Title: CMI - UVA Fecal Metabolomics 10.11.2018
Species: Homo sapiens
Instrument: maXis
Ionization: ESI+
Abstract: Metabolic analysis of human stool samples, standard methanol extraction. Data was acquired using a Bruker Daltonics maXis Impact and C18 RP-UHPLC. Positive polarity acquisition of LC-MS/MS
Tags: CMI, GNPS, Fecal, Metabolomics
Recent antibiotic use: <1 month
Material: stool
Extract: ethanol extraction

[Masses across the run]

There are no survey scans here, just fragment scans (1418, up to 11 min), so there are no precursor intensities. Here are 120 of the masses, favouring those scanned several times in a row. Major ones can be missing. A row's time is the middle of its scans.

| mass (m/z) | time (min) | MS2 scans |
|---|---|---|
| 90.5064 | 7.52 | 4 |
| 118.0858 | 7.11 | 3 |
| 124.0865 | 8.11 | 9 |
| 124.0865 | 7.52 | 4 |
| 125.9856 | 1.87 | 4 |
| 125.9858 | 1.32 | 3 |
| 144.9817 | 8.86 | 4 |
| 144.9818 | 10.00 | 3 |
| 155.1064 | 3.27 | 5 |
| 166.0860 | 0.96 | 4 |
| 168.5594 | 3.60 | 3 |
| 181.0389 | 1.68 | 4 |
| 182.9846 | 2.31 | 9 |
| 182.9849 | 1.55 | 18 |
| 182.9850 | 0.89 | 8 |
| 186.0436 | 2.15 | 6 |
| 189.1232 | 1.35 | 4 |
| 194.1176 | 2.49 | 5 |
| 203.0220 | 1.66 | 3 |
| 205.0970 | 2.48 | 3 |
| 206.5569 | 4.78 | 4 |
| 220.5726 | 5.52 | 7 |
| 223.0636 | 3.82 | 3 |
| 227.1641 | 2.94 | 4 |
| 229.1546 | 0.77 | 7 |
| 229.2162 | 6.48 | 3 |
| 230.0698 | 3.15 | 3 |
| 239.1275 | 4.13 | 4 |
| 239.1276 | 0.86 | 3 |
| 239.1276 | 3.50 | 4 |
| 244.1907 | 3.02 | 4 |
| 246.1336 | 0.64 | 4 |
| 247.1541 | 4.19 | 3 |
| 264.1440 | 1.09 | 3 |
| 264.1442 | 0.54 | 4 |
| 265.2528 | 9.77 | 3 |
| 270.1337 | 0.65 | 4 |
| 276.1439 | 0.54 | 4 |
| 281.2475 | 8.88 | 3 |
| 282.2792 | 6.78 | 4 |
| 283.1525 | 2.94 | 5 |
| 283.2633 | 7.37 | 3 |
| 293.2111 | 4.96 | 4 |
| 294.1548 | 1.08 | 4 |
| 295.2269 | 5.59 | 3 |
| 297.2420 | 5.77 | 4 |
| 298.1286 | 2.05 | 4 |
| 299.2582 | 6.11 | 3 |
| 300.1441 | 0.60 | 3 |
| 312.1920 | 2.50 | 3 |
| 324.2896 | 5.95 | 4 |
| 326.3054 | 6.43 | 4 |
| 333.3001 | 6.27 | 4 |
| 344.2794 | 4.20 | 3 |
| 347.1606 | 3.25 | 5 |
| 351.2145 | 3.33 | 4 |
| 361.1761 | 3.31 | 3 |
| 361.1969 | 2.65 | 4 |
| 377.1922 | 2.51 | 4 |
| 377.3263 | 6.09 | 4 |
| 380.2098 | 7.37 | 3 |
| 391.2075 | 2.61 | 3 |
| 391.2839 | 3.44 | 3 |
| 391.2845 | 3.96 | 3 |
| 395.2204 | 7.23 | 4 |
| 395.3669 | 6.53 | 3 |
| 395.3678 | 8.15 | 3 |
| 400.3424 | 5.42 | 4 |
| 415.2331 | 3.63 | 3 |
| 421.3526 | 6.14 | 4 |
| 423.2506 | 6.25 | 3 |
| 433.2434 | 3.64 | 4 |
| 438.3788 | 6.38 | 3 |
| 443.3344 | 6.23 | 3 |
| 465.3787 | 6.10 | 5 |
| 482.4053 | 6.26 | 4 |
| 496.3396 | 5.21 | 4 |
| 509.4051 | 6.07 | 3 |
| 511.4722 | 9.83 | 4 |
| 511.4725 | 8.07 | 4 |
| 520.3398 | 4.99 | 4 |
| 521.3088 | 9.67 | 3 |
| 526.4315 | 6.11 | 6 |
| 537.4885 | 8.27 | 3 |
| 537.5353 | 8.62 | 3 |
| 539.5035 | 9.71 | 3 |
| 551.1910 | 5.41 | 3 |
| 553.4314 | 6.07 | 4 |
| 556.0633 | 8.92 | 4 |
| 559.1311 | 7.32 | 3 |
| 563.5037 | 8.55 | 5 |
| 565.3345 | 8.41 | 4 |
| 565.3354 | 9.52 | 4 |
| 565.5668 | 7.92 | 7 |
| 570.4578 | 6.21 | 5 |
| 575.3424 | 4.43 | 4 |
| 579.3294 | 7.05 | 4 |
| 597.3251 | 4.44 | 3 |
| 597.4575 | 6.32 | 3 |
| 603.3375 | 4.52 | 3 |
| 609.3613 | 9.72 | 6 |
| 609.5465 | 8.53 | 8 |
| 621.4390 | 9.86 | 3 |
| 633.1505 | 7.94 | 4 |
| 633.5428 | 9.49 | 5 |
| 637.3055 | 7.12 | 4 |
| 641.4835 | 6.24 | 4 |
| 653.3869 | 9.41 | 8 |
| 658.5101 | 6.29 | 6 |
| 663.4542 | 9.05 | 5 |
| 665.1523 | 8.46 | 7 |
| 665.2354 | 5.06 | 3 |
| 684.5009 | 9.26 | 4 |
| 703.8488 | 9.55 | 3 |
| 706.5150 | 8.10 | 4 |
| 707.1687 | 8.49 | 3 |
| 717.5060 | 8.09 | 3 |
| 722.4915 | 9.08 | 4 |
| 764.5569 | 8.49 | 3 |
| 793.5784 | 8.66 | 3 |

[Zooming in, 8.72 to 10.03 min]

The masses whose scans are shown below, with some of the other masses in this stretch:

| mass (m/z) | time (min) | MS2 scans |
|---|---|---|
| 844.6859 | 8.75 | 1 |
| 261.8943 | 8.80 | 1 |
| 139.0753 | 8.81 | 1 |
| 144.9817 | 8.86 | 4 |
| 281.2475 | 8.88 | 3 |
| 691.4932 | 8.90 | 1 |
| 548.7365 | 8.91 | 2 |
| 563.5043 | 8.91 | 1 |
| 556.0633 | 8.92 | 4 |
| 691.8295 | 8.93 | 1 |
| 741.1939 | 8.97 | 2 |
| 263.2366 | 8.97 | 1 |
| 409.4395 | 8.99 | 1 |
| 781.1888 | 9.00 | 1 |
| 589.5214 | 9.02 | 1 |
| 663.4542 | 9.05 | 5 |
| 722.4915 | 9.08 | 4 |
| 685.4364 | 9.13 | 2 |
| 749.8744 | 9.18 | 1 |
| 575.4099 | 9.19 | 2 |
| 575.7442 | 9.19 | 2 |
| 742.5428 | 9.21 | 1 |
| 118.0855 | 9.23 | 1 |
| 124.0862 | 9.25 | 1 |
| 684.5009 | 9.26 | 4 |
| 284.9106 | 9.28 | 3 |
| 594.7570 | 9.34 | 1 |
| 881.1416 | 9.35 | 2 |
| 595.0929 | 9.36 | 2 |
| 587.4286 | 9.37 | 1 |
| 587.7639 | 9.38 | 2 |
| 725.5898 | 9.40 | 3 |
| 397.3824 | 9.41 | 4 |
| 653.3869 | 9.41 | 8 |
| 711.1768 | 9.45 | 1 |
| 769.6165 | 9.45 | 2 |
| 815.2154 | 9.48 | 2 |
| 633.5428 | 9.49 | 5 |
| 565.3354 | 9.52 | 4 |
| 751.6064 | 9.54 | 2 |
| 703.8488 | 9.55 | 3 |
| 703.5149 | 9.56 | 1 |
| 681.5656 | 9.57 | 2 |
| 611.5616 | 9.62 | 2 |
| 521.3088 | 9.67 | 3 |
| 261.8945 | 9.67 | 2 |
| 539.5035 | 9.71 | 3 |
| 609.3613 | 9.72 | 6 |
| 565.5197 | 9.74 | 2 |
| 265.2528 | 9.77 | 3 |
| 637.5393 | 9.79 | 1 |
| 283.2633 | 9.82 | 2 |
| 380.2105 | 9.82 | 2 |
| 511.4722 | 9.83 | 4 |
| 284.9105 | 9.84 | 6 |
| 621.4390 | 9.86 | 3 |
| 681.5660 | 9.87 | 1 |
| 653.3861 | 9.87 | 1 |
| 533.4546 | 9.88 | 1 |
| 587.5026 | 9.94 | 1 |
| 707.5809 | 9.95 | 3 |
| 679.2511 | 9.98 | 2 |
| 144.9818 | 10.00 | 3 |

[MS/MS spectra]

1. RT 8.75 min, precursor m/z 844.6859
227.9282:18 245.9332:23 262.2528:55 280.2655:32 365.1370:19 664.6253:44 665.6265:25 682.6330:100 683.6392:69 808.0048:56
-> Likely formula C48H93NO10 ([M+H]+, ion C48H94NO10+).
Peak formulas, by exact mass:
- 682.6330 = C42H84NO5+ loss of C6H10O5
- 262.2528 = C18H32N+

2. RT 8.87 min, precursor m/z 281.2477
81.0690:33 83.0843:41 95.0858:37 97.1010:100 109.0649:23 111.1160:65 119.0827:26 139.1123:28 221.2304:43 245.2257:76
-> Ion formula C18H33O2+; adduct and structure open.
Peak formulas, by exact mass:
- 245.2257 = C18H29+ loss of 2 H2O
- 139.1123 = C9H15O+ loss of C9H18O
- 111.1160 = C8H15+ loss of C10H18O2
- 109.0649 = C7H9O+ loss of C11H24O
- 97.1010 = C7H13+ loss of C11H20O2
- 95.0858 = C7H11+ loss of C11H22O2
- 83.0843 = C6H11+ loss of C12H22O2
- 81.0690 = C6H9+

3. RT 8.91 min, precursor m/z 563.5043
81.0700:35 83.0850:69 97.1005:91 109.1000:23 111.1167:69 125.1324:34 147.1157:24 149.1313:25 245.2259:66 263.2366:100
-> Ion formula C36H67O4+; adduct and structure open. Class: Fatty Acyls.
Peak formulas, by exact mass:
- 263.2366 = C18H31O+
- 245.2259 = C18H29+
- 149.1313 = C11H17+
- 147.1157 = C11H15+
- 125.1324 = C9H17+
- 111.1167 = C8H15+
- 109.1000 = C8H13+
- 97.1005 = C7H13+
- 83.0850 = C6H11+
- 81.0700 = C6H9+

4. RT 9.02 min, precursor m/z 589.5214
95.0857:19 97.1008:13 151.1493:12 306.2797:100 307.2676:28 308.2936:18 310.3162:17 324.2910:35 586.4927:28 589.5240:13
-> Ion formula probably C38H69O4+. This scan alone may not settle the call. Much of the strong signal is not assigned to this ion.

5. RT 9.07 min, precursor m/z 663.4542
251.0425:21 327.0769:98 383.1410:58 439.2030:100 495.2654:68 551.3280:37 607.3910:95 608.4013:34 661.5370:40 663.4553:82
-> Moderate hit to Tris(2,4-di-tert-butylphenyl)phosphate, c1(OP(=O)(Oc2ccc(C(C)(C)C)cc2C(C)(C)C)Oc2ccc(C(C)(C)C)cc2C(C)(C)C)ccc(C(C)(C)C)cc1C(C)(C)C; C42H63O4P as [M+H]+. The formula is firmer than the structure. Belongs to Organic acids and derivatives / Organic phosphoric acids and derivatives.
Peak formulas, by exact mass:
- 663.4553 = C42H64O4P+ (precursor)
- 607.3910 = C38H56O4P+ loss of C4H8
- 551.3280 = C34H48O4P+ loss of C8H16
- 495.2654 = C30H40O4P+ loss of C12H24
- 439.2030 = C26H32O4P+
- 383.1410 = C22H24O4P+
- 327.0769 = C18H16O4P+

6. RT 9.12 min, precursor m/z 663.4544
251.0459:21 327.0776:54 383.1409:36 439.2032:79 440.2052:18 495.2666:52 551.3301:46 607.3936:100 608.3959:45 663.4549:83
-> Tris(2,4-di-tert-butylphenyl)phosphate, C42H63O4P, [M+H]+, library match (level 2). SMILES CC(C)(C)c1ccc(OP(=O)(Oc2ccc(C(C)(C)C)cc2C(C)(C)C)Oc2ccc(C(C)(C)C)cc2C(C)(C)C)c(C(C)(C)C)c1. Compound class: Organic acids and derivatives / Organic phosphoric acids and derivatives.
Peak formulas, by exact mass:
- 663.4549 = C42H64O4P+ (precursor)
- 495.2666 = C30H40O4P+ loss of C12H24
- 439.2032 = C26H32O4P+
- 383.1409 = C22H24O4P+
- 327.0776 = C18H16O4P+

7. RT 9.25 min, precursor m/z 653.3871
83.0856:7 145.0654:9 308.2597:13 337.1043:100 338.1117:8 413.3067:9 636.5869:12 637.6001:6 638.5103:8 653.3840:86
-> Ion formula probably C35H57O11+. This scan alone may not settle the call.

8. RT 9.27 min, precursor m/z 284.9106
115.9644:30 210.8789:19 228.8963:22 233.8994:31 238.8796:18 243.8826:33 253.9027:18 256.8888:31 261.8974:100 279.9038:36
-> Reads as inorganic or metal-containing ion.

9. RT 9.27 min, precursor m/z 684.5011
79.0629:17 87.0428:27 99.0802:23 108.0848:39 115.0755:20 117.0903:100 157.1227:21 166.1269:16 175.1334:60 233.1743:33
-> By mass alone: 115.0755 C6H11O2+, 99.0802 C6H11O+. No formula scored well. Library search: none.

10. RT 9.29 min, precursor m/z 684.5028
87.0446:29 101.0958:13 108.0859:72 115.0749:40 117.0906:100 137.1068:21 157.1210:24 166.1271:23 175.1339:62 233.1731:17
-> By mass alone: 137.1068 C8H13N2+, 117.0906 C6H13O2+, 115.0749 C6H11O2+, 101.0958 C6H13O+. No formula scored well. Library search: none.

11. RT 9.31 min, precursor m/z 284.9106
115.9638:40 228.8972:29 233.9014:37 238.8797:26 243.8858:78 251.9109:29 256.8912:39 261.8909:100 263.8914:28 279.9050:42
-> Reads as inorganic or metal-containing ion.

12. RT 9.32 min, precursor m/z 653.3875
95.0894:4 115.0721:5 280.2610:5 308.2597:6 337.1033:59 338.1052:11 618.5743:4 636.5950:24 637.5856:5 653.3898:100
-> Ion formula probably C35H57O11+. This scan alone may not settle the call.

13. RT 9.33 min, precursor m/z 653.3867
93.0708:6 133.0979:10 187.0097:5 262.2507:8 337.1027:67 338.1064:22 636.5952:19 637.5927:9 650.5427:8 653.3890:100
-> Ion formula probably C35H57O11+. This scan alone may not settle the call.

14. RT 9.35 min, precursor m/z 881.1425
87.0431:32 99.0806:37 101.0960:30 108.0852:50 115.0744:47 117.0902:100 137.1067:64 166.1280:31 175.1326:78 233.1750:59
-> By mass alone: 137.1067 C8H13N2+, 101.0960 C6H13O+, 99.0806 C6H11O+, 87.0431 C4H7O2+. No formula scored well. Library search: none.

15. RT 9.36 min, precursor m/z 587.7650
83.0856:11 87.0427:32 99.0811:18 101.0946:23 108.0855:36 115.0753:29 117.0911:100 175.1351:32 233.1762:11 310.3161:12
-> By mass alone: 117.0911 C6H13O2+, 115.0753 C6H11O2+, 83.0856 C6H11+. No formula scored well. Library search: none.

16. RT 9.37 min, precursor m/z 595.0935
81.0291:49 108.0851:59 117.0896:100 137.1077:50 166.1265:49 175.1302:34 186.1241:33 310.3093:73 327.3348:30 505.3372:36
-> No formula scored well. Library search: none.

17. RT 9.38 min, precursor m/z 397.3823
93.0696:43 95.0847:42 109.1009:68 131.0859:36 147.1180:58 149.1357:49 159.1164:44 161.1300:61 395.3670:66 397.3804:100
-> Ion formula probably C29H49+.

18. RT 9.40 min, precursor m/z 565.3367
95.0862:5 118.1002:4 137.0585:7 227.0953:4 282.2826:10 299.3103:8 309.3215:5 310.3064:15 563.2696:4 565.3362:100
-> No formula scored well. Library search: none.

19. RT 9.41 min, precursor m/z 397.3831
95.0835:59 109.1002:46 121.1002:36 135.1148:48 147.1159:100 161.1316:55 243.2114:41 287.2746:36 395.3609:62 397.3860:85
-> By mass alone: 161.1316 C12H17+, 147.1159 C11H15+, 121.1002 C9H13+, 109.1002 C8H13+. No formula scored well. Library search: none.

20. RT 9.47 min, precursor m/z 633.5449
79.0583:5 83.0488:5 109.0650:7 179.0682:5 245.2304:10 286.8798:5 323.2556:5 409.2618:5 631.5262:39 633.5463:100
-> By mass alone: 109.0650 C7H9O+, 83.0488 C5H7O+. No formula scored well. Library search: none.

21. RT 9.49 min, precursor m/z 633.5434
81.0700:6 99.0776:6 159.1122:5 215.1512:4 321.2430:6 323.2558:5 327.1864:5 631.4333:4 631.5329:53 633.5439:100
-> Ion formula probably C38H74NaO5+. This scan alone may not settle the call.

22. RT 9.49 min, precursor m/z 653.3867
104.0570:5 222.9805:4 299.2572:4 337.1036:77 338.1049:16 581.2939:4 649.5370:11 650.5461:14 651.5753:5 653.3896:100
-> Ion formula probably C35H57O11+. This scan alone may not settle the call.

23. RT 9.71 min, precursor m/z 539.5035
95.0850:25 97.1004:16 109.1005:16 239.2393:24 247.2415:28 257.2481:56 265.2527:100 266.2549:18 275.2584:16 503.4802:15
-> Ion formula C34H67O4+; adduct and structure open. Class: Fatty Acyls.
Peak formulas, by exact mass:
- 503.4802 = C34H63O2+ loss of 2 H2O
- 275.2584 = C16H35O3+
- 265.2527 = C18H33O+
- 247.2415 = C18H31+
- 109.1005 = C8H13+
- 97.1004 = C7H13+
- 95.0850 = C7H11+

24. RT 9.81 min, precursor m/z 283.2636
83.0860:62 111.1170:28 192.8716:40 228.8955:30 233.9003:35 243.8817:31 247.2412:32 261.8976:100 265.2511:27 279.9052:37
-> Ion formula probably C18H35O2+. Much of the strong signal is not assigned to this ion.

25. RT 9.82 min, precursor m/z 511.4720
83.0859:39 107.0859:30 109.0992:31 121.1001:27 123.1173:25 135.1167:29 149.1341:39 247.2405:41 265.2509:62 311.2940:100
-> Ion formula C32H63O4+; adduct and structure open. Class: Fatty Acyls.
Peak formulas, by exact mass:
- 311.2940 = C20H39O2+
- 265.2509 = C18H33O+
- 247.2405 = C18H31+
- 135.1167 = C10H15+
- 123.1173 = C9H15+
- 121.1001 = C9H13+
- 107.0859 = C8H11+
- 83.0859 = C6H11+

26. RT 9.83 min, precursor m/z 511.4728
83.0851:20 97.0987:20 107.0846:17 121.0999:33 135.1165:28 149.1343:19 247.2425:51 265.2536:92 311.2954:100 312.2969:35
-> Ion formula probably C32H63O4+. This scan alone may not settle the call.

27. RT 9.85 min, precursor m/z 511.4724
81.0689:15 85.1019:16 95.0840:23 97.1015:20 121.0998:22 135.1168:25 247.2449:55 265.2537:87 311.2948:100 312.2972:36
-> Ion formula probably C32H63O4+. This scan alone may not settle the call.
Peak formulas, by exact mass:
- 311.2948 = C20H39O2+
- 135.1168 = C10H15+
- 121.0998 = C9H13+
- 97.1015 = C7H13+
- 85.1019 = C6H13+
- 81.0689 = C6H9+

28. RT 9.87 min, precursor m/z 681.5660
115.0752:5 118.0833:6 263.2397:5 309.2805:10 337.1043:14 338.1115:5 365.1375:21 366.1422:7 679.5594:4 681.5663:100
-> By mass alone: 115.0752 C6H11O2+. No formula scored well. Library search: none.

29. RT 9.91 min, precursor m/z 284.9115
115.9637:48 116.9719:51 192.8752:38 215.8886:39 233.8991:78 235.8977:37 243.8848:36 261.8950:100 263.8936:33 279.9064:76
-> Reads as inorganic or metal-containing ion.

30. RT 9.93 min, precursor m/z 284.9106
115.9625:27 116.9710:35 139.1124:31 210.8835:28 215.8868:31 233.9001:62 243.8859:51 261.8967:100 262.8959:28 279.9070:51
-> Reads as inorganic or metal-containing ion.

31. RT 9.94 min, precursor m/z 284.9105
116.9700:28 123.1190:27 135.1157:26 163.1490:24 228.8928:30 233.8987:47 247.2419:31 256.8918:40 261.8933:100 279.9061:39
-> Reads as inorganic or metal-containing ion.

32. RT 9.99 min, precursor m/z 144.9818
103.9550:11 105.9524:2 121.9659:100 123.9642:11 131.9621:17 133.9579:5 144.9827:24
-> Reads as inorganic or metal-containing ion.

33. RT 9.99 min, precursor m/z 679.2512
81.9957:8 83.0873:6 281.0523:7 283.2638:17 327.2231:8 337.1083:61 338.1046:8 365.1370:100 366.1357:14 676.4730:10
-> Ion formula probably C36H35N6O8+.
Peak formulas, by exact mass:
- 366.1357 = C24H18N2O2+•

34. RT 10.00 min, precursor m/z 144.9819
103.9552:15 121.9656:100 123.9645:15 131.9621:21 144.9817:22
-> Reads as inorganic or metal-containing ion.

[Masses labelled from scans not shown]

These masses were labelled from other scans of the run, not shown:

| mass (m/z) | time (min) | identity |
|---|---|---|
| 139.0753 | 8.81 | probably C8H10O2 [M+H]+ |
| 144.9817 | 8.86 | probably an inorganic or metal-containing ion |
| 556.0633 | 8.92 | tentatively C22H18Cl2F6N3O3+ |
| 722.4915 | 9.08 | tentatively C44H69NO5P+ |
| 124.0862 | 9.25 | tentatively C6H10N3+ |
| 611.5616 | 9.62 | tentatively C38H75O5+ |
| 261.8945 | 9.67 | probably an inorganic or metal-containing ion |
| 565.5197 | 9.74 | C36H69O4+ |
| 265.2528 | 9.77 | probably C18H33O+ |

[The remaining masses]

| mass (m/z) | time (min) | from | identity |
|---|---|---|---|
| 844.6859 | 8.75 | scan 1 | probably C48H93NO10 [M+H]+ |
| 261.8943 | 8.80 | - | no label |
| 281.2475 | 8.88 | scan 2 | C18H33O2+ |
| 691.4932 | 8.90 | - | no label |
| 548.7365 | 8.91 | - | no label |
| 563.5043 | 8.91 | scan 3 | C36H67O4+ |
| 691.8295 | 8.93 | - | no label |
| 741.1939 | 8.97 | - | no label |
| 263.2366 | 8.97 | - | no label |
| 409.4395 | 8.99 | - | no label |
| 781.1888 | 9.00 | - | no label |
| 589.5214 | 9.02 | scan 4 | tentatively C38H69O4+ (the spectrum may be mixed) |
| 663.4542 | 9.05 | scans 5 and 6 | putatively Tris(2,4-di-tert-butylphenyl)phosphate, C42H63O4P [M+H]+, usually a lab contaminant |
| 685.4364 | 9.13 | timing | probably [M+Na]+ of the molecule that gives 663.4542 (putatively Tris(2,4-di-tert-butylphenyl)phosphate), usually a lab contaminant |
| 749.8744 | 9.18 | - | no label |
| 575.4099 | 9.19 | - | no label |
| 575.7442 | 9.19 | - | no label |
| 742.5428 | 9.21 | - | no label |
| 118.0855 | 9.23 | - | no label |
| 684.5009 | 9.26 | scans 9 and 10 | no label |
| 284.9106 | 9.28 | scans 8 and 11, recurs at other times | probably an inorganic or metal-containing ion (perhaps background, or a peak's tail) |
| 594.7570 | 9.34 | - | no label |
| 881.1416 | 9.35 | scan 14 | no label |
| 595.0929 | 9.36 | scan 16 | no label |
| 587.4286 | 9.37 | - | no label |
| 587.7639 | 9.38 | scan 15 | no label |
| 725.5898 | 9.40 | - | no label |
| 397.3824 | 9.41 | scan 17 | tentatively C29H49+ |
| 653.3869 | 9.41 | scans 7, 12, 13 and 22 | tentatively C35H57O11+ |
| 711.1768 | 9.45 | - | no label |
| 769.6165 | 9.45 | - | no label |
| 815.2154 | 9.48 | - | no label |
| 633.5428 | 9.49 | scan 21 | tentatively C38H74NaO5+ |
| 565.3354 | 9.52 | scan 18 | no label |
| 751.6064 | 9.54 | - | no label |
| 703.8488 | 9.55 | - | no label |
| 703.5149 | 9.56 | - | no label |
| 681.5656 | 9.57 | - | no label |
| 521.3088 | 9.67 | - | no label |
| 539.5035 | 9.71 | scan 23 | C34H67O4+ |
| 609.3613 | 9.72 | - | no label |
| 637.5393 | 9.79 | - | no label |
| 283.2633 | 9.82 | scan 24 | tentatively C18H35O2+ (the spectrum may be mixed) |
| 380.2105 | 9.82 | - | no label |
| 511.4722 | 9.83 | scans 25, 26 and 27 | C32H63O4+ |
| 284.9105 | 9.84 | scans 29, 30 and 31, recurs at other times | probably an inorganic or metal-containing ion (perhaps background, or a peak's tail) |
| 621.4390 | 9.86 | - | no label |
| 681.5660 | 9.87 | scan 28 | no label |
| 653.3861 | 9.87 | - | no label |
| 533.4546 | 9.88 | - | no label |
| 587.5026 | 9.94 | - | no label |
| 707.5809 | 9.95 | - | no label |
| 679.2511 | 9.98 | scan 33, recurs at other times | tentatively C36H35N6O8+ (perhaps background, or a peak's tail) |
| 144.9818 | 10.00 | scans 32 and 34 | probably an inorganic or metal-containing ion |

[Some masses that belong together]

- At 9.05 min, 2 masses probably come from one molecule, putatively Tris(2,4-di-tert-butylphenyl)phosphate (C42H63O4P), usually a lab contaminant: 663.4542 [M+H]+ and 685.4364 [M+Na]+.